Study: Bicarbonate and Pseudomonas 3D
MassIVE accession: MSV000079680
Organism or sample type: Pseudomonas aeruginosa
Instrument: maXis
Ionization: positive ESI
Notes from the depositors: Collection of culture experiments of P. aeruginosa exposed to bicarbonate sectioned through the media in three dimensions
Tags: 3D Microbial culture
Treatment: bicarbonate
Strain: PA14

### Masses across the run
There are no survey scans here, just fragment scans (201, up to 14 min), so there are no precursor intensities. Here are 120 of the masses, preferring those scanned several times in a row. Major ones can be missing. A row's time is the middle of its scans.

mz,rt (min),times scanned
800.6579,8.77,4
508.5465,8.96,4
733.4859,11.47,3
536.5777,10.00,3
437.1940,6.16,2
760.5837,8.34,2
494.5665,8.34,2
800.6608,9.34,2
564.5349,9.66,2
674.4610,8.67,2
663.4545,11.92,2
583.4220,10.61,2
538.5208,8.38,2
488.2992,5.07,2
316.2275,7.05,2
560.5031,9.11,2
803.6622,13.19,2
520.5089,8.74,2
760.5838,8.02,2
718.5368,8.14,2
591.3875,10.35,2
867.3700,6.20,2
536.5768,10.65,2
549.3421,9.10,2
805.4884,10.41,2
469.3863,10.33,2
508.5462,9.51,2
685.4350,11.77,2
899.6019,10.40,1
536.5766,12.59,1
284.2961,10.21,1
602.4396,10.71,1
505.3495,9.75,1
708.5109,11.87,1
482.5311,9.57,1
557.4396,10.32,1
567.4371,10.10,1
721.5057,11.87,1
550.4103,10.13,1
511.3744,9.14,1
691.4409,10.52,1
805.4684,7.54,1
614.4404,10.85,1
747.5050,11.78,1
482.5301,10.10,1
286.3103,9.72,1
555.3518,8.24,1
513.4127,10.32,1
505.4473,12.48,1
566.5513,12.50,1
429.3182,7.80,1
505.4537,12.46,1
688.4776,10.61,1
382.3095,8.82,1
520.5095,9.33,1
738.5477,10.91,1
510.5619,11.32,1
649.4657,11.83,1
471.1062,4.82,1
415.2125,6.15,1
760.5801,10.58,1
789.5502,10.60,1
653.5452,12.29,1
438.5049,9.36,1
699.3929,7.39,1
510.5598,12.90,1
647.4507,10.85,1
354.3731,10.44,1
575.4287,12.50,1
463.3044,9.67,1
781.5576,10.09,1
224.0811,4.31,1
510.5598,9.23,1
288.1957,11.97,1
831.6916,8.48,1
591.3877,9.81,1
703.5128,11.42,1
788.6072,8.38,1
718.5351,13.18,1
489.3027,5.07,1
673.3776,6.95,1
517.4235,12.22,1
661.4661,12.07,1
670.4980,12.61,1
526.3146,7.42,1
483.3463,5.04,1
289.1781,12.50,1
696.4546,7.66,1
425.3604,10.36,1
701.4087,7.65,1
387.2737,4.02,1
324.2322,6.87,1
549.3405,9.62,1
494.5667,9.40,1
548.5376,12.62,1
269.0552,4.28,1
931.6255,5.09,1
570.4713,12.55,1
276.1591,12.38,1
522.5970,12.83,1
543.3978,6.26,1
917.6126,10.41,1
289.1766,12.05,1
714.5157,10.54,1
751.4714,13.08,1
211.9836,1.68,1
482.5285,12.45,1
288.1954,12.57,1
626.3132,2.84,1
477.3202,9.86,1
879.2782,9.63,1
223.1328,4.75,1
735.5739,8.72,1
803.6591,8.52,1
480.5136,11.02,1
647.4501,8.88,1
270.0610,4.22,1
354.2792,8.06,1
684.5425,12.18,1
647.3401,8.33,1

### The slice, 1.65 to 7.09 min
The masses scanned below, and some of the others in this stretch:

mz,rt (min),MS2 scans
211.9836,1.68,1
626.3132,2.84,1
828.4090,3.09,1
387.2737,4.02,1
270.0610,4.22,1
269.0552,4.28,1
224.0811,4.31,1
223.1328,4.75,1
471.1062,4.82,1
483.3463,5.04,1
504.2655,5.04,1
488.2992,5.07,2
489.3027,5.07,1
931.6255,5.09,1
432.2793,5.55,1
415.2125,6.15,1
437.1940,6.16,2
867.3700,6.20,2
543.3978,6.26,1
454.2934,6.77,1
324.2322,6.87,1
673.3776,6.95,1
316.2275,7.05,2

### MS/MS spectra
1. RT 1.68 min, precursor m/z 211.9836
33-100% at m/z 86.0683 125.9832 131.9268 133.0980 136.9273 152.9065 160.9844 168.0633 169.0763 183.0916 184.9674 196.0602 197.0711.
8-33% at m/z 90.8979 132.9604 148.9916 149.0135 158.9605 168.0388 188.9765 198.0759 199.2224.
Precursor loses C3H2O3 to 125.9832.

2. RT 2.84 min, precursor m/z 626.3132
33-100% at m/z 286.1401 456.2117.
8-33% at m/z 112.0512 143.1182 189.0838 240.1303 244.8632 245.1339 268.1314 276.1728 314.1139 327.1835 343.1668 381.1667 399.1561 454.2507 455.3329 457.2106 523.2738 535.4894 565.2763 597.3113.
Ion formula probably C27H44N7O10+. This spectrum alone may not be enough to confirm it.
Structure candidates for C27H43N7O10 [M+H]+, most likely first: CC(C)C(N)C(=O)NCC(=O)N1CCCC1C(=O)N1CC(O)CC1C(=O)NCC(=O)N1CCCC1C(=O)NC(CO)C(=O)O (in silico): 0.10 | other: 0.90
Fragment ions: 112.0512 C4H6N3O+ | 143.1182 C7H15N2O+ | 240.1303 C6H18N5O5+ | 276.1728 C20H22N+ | 381.1667 C18H25N2O7+ | 565.2763 C26H39N5O9+• | 597.3113 C26H43N7O9+•

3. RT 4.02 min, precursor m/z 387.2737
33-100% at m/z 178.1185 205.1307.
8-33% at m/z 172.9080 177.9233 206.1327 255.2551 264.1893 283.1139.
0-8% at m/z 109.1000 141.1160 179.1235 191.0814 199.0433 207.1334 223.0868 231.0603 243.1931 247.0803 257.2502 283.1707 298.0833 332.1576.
Ion formula C20H36N4NaO2+; adduct and structure open. This scan alone may not settle the call.
Fragment ions: 109.1000 C8H13+ | 205.1307 C10H18N2NaO+ (loss of C10H18N2O) | 255.2551 C14H31N4+ (loss of C6H5NaO2)

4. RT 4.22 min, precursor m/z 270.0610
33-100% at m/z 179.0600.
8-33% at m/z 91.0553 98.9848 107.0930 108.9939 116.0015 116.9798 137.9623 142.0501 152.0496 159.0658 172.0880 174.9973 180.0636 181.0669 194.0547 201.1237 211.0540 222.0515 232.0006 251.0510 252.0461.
Small ions: 142.0501 C6H8NO3+, 91.0553 C7H7+.

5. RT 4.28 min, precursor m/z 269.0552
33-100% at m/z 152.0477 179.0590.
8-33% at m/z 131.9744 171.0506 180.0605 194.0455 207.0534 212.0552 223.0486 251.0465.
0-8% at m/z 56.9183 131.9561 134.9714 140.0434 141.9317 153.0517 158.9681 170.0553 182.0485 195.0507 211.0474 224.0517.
Tentatively Phenazine-1,6-dicarboxylic acid, O=C(O)c1cccc2nc3c(C(=O)O)cccc3nc12 or a related isomer (C14H8N2O4, [M+H]+). Likely class: Diazanaphthalenes.
Structure candidates for C14H8N2O4 [M+H]+, most likely first: Phenazine-1,6-dicarboxylic acid, O=C(O)c1cccc2nc3c(C(=O)O)cccc3nc12: 0.21 | phenazine-1,4-dicarboxylic acid, O=C(O)c1ccc(C(=O)O)c2nc3ccccc3nc12: 0.05 | phenazine-1,9-dicarboxylic acid, O=C(O)c1cccc2nc3cccc(C(=O)O)c3nc12: 0.03 | other: 0.71
Fragment ions: 179.0590 C12H7N2+ (loss of C2H2O4) | 207.0534 C13H7N2O+ (loss of CH2O3) | 223.0486 C13H7N2O2+ (loss of CH2O2)

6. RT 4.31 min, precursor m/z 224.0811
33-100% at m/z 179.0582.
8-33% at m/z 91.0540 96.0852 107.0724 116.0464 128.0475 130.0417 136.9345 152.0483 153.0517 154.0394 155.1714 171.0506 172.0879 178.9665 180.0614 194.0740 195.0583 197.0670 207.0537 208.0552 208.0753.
Ion formula C13H10N3O+; adduct and structure open. Some main peaks are unassigned, so the spectrum may be mixed.

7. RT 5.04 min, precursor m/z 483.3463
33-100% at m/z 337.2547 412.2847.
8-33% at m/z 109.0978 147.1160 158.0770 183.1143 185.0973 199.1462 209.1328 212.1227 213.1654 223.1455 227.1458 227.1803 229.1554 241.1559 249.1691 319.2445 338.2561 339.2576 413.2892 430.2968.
Formula C26H43NO6, ion [M+NH4]+. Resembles glycocholic acid (CC(CCC(=O)NCC(=O)O)C1CCC2C3C(O)CC4CC(O)CCC4(C)C3CC(O)C12C) but not peak for peak; possibly an isomer. (Lipids and lipid-like molecules / Steroids and steroid derivatives).
Fragment ions: 147.1160 C11H15+ | 209.1328 C16H17+ | 227.1803 C17H23+ | 229.1554 C11H21N2O3+ | 241.1559 C12H21N2O3+ | 337.2547 C24H33O+ | 412.2847 C26H38NO3+ | 430.2968 C26H40NO4+ (loss of 2 H2O + NH3)

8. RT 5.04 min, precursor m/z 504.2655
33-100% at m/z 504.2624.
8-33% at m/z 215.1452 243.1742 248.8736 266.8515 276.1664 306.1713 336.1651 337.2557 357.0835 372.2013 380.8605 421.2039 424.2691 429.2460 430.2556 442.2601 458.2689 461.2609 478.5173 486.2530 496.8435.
Precursor loses H2O to 486.2530, HNCO to 461.2609.

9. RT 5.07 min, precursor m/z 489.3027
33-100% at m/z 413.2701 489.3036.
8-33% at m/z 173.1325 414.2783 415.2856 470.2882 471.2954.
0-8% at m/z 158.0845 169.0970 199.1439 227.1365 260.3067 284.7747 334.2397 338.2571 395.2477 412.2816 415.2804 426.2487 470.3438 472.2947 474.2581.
[M+Na]+ of C26H43NO6; probably glycocholic acid, CC(CCC(=O)NCC(=O)O)C1CCC2C3C(O)CC4CC(O)CCC4(C)C3CC(O)C12C or a near isomer. What was isolated is the M+1 isotope of that ion.

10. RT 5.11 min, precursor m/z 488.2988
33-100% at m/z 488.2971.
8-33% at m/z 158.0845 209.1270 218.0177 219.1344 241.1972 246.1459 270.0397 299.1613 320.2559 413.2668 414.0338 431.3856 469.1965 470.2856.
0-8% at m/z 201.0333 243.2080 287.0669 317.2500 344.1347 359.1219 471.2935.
Comes out with scan 7, and the two masses fit one molecule, C26H43NO6, as [M+NH4]+ there and [M+Na]+ here. So this ion is probably C26H43NNaO6+.

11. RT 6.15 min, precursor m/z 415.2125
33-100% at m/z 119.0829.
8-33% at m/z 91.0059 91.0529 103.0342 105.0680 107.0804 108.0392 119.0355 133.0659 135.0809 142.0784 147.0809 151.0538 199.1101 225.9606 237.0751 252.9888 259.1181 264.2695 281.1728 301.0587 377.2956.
C24H31O6+; most likely C24H30O6 as [M+H]+. No structure assigned. Some main peaks are unassigned, so the spectrum may be mixed.

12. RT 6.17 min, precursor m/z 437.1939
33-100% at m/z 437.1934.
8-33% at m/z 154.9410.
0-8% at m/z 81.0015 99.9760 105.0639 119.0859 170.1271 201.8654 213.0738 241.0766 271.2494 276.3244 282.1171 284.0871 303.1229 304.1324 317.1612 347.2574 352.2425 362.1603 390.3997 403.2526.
Comes out with scan 11, and together they fit one molecule, C24H30O6, as [M+H]+ there and [M+Na]+ here. So this ion is probably C24H30NaO6+.

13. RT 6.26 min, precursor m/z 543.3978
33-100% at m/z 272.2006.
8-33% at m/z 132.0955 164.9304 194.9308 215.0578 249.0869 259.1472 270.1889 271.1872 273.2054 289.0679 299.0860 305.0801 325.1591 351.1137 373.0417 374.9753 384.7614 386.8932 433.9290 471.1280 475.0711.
Ion formula probably C36H51N2O2+. This scan alone may not settle the call. Some main peaks are unassigned, so the spectrum may be mixed.

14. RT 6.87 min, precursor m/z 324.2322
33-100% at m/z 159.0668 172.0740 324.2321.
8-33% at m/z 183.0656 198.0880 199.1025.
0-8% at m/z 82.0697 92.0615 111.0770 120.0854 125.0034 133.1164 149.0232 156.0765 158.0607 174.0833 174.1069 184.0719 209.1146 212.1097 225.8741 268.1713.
Ion formula probably C22H30NO+. Likely class: Quinolines and derivatives.
Fragment ions: 158.0607 C10H8NO+ (loss of C12H22) | 159.0668 C10H9NO+• | 268.1713 C18H22NO+ (loss of C4H8) | 324.2321 C22H30NO+ precursor

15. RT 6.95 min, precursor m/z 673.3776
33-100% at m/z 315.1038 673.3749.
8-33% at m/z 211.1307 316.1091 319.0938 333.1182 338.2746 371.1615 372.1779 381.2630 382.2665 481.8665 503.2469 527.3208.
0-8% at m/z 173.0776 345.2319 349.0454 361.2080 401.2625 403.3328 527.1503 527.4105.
C32H58NaO13+; most likely C32H58O13 as [M+Na]+. No structure assigned.
Structure candidates for C32H58O13 [M+Na]+, most likely first: Rha-Rha-C10-C10, CCCCCCCC(CC(=O)O)OC(=O)CC(CCCCCCC)OC1OC(C)C(O)C(O)C1OC1OC(C)C(O)C(O)C1O: 0.38 | CCCCCC(C)C(CC(=O)O)OC(=O)CC(OC1OC(C)C(O)C(O)C1OC1OC(C)C(O)C(O)C1O)C(C)CCCCC: 0.08 | CCCCCCCC(CC(=O)O)OC(=O)CC(CCCCCCC)OC1OC(C)C(O)C(OC2OC(C)C(O)C(O)C2O)C1O: 0.08 | other: 0.46
Fragment ions: 173.0776 C6H14NaO4+ | 211.1307 C10H20NaO3+ | 315.1038 C12H20NaO8+ | 333.1182 C14H21O9+ | 372.1779 C18H28O8+• | 401.2625 C23H38NaO4+ | 403.3328 C30H43+ | 673.3749 C32H58NaO13+ precursor

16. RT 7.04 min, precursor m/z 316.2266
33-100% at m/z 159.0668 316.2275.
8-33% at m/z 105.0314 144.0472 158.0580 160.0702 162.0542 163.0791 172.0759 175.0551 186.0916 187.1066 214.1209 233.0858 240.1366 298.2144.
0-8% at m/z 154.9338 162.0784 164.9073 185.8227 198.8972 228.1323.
C20H30NO2+; most likely C20H29NO2 as [M+H]+. No structure assigned. Likely class: Quinolines and derivatives.
Fragment ions: 159.0668 C10H9NO+• | 162.0542 C9H8NO2+ (loss of C11H22) | 172.0759 C11H10NO+ (loss of C9H20O) | 186.0916 C12H12NO+ (loss of C8H18O) | 214.1209 C14H16NO+ (loss of C6H14O) | 298.2144 C20H28NO+ (loss of H2O) | 316.2275 C20H30NO2+ precursor

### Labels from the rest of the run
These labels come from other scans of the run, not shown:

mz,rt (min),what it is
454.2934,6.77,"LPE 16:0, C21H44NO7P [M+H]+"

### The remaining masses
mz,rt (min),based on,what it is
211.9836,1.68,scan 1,no label
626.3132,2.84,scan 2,tentatively C27H44N7O10+
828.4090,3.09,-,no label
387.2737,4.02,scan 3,probably C20H36N4NaO2+
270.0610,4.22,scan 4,no label
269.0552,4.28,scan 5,"tentatively Phenazine-1,6-dicarboxylic acid or an isomer, C14H8N2O4 [M+H]+"
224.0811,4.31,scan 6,probably C13H10N3O+ (the spectrum may be mixed)
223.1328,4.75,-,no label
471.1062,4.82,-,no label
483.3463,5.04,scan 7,"tentatively glycocholic acid or an isomer, C26H43NO6 [M+NH4]+"
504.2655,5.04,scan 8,no label
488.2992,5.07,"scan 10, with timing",probably [M+Na]+ of the molecule that gives 483.3463 (tentatively glycocholic acid or an isomer)
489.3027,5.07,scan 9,perhaps an isotope peak of C26H43NNaO6+
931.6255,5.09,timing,probably [2M+H]+ of the molecule that gives 483.3463 (tentatively glycocholic acid or an isomer)
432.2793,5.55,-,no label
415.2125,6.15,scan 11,probably C24H30O6 [M+H]+ (the spectrum may be mixed)
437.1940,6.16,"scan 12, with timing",probably [M+Na]+ of the molecule that gives 415.2125 (C24H30O6)
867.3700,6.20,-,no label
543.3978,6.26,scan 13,tentatively C36H51N2O2+ (the spectrum may be mixed)
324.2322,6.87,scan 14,tentatively C22H30NO+
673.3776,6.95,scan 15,probably C32H58O13 [M+Na]+
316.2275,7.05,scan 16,probably C20H29NO2 [M+H]+

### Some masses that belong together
- At 5.04 min, 3 masses probably come from one molecule, tentatively glycocholic acid or an isomer (C26H43NO6): 483.3463 [M+NH4]+, 488.2992 [M+Na]+ and 931.6255 [2M+H]+.
- At 6.15 min, 2 masses probably come from one molecule, C24H30O6: 415.2125 [M+H]+ and 437.1940 [M+Na]+.